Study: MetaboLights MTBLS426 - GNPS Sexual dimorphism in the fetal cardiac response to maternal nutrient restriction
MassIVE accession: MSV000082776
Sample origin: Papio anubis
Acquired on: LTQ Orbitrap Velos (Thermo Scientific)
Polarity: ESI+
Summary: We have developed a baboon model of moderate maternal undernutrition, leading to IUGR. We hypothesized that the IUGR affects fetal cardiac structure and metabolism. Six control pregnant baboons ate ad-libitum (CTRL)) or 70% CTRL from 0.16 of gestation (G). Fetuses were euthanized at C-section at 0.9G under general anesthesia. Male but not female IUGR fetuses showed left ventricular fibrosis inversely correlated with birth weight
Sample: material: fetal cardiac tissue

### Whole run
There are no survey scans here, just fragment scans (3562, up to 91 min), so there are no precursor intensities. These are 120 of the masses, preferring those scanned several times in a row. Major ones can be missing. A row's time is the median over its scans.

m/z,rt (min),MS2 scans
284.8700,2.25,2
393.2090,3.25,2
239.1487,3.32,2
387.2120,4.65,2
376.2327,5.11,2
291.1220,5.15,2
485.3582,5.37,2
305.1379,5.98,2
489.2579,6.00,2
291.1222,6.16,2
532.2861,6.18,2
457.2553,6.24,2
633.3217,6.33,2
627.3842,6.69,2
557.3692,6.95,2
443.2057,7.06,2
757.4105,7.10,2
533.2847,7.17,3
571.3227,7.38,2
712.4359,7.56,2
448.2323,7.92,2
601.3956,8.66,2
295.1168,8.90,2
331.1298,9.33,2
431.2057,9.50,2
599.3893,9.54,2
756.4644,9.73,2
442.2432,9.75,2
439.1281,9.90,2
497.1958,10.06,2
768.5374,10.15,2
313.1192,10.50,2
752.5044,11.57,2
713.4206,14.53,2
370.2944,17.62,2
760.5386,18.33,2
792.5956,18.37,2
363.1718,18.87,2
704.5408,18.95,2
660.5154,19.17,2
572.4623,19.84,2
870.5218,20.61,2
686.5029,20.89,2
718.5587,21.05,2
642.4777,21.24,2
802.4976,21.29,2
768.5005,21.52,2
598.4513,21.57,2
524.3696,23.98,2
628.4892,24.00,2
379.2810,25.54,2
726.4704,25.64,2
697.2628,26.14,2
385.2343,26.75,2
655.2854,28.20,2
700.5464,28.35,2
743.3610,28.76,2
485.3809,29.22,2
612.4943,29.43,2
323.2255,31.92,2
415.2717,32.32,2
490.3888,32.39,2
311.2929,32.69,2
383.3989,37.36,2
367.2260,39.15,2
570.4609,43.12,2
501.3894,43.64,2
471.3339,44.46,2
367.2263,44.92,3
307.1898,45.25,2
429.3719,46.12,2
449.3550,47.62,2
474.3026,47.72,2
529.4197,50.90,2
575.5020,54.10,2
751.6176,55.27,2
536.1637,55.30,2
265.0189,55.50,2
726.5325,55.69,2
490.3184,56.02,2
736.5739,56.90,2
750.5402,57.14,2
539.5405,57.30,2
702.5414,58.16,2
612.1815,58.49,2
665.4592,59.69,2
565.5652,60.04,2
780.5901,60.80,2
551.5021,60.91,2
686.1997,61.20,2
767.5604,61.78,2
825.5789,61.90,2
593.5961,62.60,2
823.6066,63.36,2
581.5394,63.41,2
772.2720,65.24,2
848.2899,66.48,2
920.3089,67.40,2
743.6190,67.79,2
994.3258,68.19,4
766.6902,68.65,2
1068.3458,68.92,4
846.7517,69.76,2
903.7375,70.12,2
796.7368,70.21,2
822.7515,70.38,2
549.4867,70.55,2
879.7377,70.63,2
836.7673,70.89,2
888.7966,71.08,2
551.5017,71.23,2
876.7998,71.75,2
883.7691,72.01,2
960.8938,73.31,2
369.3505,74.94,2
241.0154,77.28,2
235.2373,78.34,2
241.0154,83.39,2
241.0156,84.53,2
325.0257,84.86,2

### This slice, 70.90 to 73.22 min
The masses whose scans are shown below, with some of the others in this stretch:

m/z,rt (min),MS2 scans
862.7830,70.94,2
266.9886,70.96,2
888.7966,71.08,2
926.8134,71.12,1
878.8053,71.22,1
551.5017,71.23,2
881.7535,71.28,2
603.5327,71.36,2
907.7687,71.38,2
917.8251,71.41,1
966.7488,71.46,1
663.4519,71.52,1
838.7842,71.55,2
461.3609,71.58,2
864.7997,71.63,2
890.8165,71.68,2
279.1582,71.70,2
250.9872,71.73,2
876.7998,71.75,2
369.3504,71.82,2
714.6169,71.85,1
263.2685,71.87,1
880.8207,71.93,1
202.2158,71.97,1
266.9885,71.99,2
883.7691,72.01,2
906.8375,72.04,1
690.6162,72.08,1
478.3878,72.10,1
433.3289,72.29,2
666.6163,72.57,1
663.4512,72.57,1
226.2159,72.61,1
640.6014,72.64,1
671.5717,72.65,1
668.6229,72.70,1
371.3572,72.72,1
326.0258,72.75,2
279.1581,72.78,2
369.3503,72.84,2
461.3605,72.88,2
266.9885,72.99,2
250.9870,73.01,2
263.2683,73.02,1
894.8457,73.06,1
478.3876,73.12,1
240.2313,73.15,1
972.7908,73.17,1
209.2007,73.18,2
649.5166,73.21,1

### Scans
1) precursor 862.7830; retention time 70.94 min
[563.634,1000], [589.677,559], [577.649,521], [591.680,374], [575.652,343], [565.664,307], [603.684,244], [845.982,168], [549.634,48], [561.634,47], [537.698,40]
Ion formula probably C54H104NO6+.
Assigned peaks:
- 549.634 C39H81+
- 561.634 C40H81+
- 591.680 C42H87+

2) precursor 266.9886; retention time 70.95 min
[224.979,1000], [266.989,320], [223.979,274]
Reads as inorganic or metal-containing ion.

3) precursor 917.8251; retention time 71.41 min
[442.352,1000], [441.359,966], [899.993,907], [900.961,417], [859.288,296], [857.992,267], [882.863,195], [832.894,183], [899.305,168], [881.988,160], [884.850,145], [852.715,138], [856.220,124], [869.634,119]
Ion formula probably C57H109N2O6+. This ion alone may not settle the call.

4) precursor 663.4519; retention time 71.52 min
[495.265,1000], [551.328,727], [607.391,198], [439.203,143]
[M+H]+ of C42H63O4P, probably Tris(2,4-di-tert-butylphenyl)phosphate, CC(C)(C)c1ccc(OP(=O)(Oc2ccc(C(C)(C)C)cc2C(C)(C)C)Oc2ccc(C(C)(C)C)cc2C(C)(C)C)c(C(C)(C)C)c1. Class: Organic phosphoric acids and derivatives.
Ranked candidates for C42H63O4P [M+H]+:
- Tris(2,4-di-tert-butylphenyl)phosphate, CC(C)(C)c1ccc(OP(=O)(Oc2ccc(C(C)(C)C)cc2C(C)(C)C)Oc2ccc(C(C)(C)C)cc2C(C)(C)C)c(C(C)(C)C)c1 (80%)
- tris(3,5-ditert-butylphenyl) phosphate, CC(C)(C)c1cc(OP(=O)(Oc2cc(C(C)(C)C)cc(C(C)(C)C)c2)Oc2cc(C(C)(C)C)cc(C(C)(C)C)c2)cc(C(C)(C)C)c1 (4%)
- not listed (16%)
Assigned peaks:
- 439.203 C26H32O4P+
- 495.265 C30H40O4P+
- 551.328 C34H48O4P+
- 607.391 C38H56O4P+ (loss of C4H8)

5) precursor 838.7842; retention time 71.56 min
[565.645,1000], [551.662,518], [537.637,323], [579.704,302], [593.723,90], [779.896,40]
Ion formula probably C52H104NO6+.

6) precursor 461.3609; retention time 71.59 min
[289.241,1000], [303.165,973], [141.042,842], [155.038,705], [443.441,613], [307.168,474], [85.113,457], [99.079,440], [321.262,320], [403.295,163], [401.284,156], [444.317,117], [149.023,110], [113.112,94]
The ion is C29H49O4+. A better scan would help confirm this. Some main peaks are unassigned, so the spectrum may be mixed.

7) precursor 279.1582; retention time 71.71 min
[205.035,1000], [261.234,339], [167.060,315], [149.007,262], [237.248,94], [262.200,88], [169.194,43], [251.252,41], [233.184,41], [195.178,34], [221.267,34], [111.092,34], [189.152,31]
The ion is C16H23O4+. A better scan would help confirm this. Some main peaks are unassigned, so the spectrum may be mixed.

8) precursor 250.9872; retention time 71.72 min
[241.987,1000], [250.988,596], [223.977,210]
Reads as inorganic or metal-containing ion.

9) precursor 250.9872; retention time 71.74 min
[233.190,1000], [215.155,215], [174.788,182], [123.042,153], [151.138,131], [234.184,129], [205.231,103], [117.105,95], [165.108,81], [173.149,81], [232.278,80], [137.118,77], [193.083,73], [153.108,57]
Reads as inorganic or metal-containing ion. A better scan would help confirm this.

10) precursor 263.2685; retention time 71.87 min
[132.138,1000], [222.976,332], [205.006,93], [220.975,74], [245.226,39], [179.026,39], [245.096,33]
Ion formula probably C14H35N2O2+.
Assigned peaks:
- 132.138 C7H18NO+

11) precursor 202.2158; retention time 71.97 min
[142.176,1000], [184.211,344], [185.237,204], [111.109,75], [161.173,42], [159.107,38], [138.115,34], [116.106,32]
Ion formula probably C12H28NO+. Some main peaks are unassigned, so the spectrum may be mixed.

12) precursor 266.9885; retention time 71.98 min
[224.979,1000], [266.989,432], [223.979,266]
Reads as inorganic or metal-containing ion.

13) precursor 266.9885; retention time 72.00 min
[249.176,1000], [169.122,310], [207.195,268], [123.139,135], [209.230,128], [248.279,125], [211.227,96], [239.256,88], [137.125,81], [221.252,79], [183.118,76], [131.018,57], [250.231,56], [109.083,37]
Reads as inorganic or metal-containing ion. A better scan would help confirm this.

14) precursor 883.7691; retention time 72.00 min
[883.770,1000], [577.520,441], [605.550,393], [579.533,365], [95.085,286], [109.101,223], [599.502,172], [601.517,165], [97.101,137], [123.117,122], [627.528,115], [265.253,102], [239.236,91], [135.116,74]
Ion formula probably C55H104NaO6+.
Assigned peaks:
- 95.085 C7H11+
- 97.101 C7H13+
- 109.101 C8H13+
- 123.117 C9H15+
- 135.116 C10H15+
- 239.236 C16H31O+
- 265.253 C18H33O+
- 577.520 C37H69O4+
- 599.502 C37H68NaO4+
- 883.770 precursor

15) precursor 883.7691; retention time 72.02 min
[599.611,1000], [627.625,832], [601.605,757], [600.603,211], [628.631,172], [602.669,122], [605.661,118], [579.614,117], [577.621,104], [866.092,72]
C55H104NaO6+; most likely C55H104O6 as [M+Na]+. No structure assigned. A better scan would help confirm this.
Assigned peaks:
- 605.661 C42H85O+
- 627.625 C40H83O4+

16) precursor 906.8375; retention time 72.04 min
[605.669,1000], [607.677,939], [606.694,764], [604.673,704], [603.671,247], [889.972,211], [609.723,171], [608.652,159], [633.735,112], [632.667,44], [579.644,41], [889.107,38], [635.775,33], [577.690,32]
Ion formula probably C57H110NO6+. The selected precursor is its M+2 isotope peak.

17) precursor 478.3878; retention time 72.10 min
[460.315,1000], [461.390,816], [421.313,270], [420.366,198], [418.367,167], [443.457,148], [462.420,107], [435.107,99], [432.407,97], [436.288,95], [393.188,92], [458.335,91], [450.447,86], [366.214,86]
Ion formula probably C29H52NO4+. Some main peaks are unassigned, so the spectrum may be mixed.

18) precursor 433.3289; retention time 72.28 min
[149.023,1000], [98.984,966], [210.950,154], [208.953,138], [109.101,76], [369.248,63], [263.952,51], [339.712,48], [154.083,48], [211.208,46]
Ion formula probably C27H45O4+.

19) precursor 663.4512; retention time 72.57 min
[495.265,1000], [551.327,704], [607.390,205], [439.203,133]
[M+H]+ of C42H63O4P, probably Tris(2,4-di-tert-butylphenyl)phosphate, CC(C)(C)c1ccc(OP(=O)(Oc2ccc(C(C)(C)C)cc2C(C)(C)C)Oc2ccc(C(C)(C)C)cc2C(C)(C)C)c(C(C)(C)C)c1.
Ranked candidates for C42H63O4P [M+H]+:
- Tris(2,4-di-tert-butylphenyl)phosphate, CC(C)(C)c1ccc(OP(=O)(Oc2ccc(C(C)(C)C)cc2C(C)(C)C)Oc2ccc(C(C)(C)C)cc2C(C)(C)C)c(C(C)(C)C)c1 (80%)
- tris(3,5-ditert-butylphenyl) phosphate, CC(C)(C)c1cc(OP(=O)(Oc2cc(C(C)(C)C)cc(C(C)(C)C)c2)Oc2cc(C(C)(C)C)cc(C(C)(C)C)c2)cc(C(C)(C)C)c1 (4%)
- not listed (16%)
Assigned peaks:
- 439.203 C26H32O4P+
- 495.265 C30H40O4P+
- 551.327 C34H48O4P+
- 607.390 C38H56O4P+ (loss of C4H8)

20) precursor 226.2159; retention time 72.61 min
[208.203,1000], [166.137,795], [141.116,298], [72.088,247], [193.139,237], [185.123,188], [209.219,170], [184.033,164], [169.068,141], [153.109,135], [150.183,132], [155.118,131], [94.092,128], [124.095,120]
Ion formula probably C14H28NO+.

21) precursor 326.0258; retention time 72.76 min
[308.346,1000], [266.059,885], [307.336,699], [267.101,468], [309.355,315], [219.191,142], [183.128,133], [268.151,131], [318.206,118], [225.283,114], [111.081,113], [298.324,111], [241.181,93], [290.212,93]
Small ions: 111.081 C7H11O+.

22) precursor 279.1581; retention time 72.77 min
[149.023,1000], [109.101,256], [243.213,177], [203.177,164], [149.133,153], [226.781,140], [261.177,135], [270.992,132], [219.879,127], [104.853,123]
C16H23O4+; most likely C16H22O4 as [M+H]+. No structure assigned. Class: Benzene and substituted derivatives.
Ranked candidates for C16H22O4 [M+H]+:
- Dibutyl phthalate, CCCCOC(=O)c1ccccc1C(=O)OCCCC (35%)
- Octyl hydrogen phthalate, CCCCCCCCOC(=O)c1ccccc1C(=O)O (4%)
- Diisobutyl phthalate, CC(C)COC(=O)c1ccccc1C(=O)OCC(C)C (4%)
- not listed (57%)
Assigned peaks:
- 109.101 C8H13+
- 149.023 C8H5O3+
- 149.133 C11H17+

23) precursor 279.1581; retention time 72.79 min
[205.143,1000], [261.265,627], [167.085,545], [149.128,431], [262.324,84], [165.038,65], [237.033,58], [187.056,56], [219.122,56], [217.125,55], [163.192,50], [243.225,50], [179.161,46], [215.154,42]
The ion is C16H23O4+.

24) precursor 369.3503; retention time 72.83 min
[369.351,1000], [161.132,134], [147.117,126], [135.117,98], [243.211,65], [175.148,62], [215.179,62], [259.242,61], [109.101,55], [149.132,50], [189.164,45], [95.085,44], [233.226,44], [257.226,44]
The ion is C27H45+.
Assigned peaks:
- 95.085 C7H11+
- 109.101 C8H13+
- 135.117 C10H15+
- 147.117 C11H15+
- 149.132 C11H17+
- 161.132 C12H17+
- 175.148 C13H19+
- 189.164 C14H21+
- 215.179 C16H23+
- 233.226 C17H29+
- 243.211 C18H27+
- 257.226 C19H29+
- 259.242 C19H31+
- 369.351 precursor

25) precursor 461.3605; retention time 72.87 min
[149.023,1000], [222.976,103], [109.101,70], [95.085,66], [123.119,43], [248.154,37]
The ion is C29H49O4+. Class: Benzene and substituted derivatives.
Assigned peaks:
- 95.085 C7H11+
- 109.101 C8H13+
- 149.023 C8H5O3+

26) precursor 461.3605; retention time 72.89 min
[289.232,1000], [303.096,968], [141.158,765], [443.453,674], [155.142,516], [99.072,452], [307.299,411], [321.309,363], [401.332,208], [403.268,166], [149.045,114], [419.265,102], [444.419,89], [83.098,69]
The ion is C29H49O4+. A better scan would help confirm this. Some main peaks are unassigned, so the spectrum may be mixed.

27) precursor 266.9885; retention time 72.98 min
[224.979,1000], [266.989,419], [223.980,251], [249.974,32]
Reads as inorganic or metal-containing ion.

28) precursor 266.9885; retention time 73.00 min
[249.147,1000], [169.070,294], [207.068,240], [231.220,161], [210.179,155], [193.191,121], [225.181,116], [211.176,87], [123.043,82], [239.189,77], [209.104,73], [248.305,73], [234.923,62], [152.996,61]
Reads as inorganic or metal-containing ion. A better scan would help confirm this.

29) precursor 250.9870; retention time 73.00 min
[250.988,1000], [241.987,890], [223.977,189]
Reads as inorganic or metal-containing ion.

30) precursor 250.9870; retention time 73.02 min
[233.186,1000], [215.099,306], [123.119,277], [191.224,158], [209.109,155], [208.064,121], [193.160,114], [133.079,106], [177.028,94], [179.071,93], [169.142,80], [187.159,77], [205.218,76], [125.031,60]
Reads as inorganic or metal-containing ion. A better scan would help confirm this.

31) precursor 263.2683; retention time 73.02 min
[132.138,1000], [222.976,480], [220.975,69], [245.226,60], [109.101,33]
Ion formula probably C14H35N2O2+.
Assigned peaks:
- 132.138 C7H18NO+

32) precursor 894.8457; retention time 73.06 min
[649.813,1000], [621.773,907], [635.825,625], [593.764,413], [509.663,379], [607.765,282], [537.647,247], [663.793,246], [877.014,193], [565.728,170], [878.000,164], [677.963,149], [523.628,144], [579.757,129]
Ion formula probably C56H112NO6+.

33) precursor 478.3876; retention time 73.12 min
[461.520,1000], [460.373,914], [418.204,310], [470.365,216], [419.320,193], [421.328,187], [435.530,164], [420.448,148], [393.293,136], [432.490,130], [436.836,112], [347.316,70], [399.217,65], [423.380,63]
Ion formula probably C29H52NO4+. Some main peaks are unassigned, so the spectrum may be mixed.

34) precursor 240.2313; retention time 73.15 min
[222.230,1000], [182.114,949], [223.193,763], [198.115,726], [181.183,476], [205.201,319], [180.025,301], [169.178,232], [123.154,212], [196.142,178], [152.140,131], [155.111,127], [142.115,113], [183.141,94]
Ion formula probably C15H30NO+. Some main peaks are unassigned, so the spectrum may be mixed.

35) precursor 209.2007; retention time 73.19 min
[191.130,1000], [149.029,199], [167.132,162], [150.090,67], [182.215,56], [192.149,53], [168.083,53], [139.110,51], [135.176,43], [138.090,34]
The ion is C13H25N2+. A better scan would help confirm this. Some main peaks are unassigned, so the spectrum may be mixed.

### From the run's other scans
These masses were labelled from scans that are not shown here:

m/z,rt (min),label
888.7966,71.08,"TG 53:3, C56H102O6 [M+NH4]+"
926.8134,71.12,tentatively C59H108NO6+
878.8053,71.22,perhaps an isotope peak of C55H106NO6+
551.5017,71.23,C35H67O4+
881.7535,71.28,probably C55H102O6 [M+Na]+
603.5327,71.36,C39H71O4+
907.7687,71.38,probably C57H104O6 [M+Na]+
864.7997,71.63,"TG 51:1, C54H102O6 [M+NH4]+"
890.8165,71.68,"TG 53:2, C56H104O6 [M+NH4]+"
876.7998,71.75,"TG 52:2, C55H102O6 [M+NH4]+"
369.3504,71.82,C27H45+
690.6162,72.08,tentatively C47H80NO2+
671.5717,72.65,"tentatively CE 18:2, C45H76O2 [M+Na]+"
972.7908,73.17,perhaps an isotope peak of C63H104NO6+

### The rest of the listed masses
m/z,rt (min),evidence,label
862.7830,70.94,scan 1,tentatively C54H104NO6+
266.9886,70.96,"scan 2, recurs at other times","probably an inorganic or metal-containing ion (perhaps background, or a peak's tail)"
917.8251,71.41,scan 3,tentatively C57H109N2O6+
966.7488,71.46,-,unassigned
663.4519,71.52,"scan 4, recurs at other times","likely Tris(2,4-di-tert-butylphenyl)phosphate, C42H63O4P [M+H]+, usually a lab contaminant (perhaps background, or a peak's tail)"
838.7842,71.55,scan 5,tentatively C52H104NO6+
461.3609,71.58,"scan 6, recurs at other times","probably C29H49O4+ (the spectrum may be mixed) (perhaps background, or a peak's tail)"
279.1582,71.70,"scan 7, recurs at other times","probably C16H23O4+ (the spectrum may be mixed) (perhaps background, or a peak's tail)"
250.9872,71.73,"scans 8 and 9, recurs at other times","probably an inorganic or metal-containing ion (perhaps background, or a peak's tail)"
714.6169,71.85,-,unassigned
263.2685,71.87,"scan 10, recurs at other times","tentatively C14H35N2O2+ (perhaps background, or a peak's tail)"
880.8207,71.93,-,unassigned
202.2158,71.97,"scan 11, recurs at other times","tentatively C12H28NO+ (the spectrum may be mixed) (perhaps background, or a peak's tail)"
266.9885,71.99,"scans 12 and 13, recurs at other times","probably an inorganic or metal-containing ion (perhaps background, or a peak's tail)"
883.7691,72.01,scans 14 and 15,probably C55H104O6 [M+Na]+
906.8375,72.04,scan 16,perhaps an isotope peak of C57H110NO6+
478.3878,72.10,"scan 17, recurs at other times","tentatively C29H52NO4+ (the spectrum may be mixed) (perhaps background, or a peak's tail)"
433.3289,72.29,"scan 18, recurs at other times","tentatively C27H45O4+ (perhaps background, or a peak's tail)"
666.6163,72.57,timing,probably [M+NH4]+ of the molecule that gives 671.5717 (tentatively CE 18:2)
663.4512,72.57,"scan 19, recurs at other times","likely Tris(2,4-di-tert-butylphenyl)phosphate, C42H63O4P [M+H]+, usually a lab contaminant (perhaps background, or a peak's tail)"
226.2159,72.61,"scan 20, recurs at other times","tentatively C14H28NO+ (perhaps background, or a peak's tail)"
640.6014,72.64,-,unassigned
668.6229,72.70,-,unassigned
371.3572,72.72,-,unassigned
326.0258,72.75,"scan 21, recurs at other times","unassigned (perhaps background, or a peak's tail)"
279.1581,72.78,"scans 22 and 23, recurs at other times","probably C16H22O4 [M+H]+ (perhaps background, or a peak's tail)"
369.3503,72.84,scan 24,C27H45+
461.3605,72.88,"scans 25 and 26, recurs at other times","C29H49O4+ (perhaps background, or a peak's tail)"
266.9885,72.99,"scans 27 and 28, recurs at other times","probably an inorganic or metal-containing ion (perhaps background, or a peak's tail)"
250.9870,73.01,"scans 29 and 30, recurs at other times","probably an inorganic or metal-containing ion (perhaps background, or a peak's tail)"
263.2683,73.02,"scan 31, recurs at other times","tentatively C14H35N2O2+ (perhaps background, or a peak's tail)"
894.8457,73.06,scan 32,tentatively C56H112NO6+
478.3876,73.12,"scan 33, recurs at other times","tentatively C29H52NO4+ (the spectrum may be mixed) (perhaps background, or a peak's tail)"
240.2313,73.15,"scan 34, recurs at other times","tentatively C15H30NO+ (the spectrum may be mixed) (perhaps background, or a peak's tail)"
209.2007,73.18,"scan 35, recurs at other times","probably C13H25N2+ (the spectrum may be mixed) (perhaps background, or a peak's tail)"
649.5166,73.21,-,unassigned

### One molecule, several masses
- At 72.65 min, 2 masses probably come from one molecule, tentatively CE 18:2 (C45H76O2): 671.5717 [M+Na]+ and 666.6163 [M+NH4]+.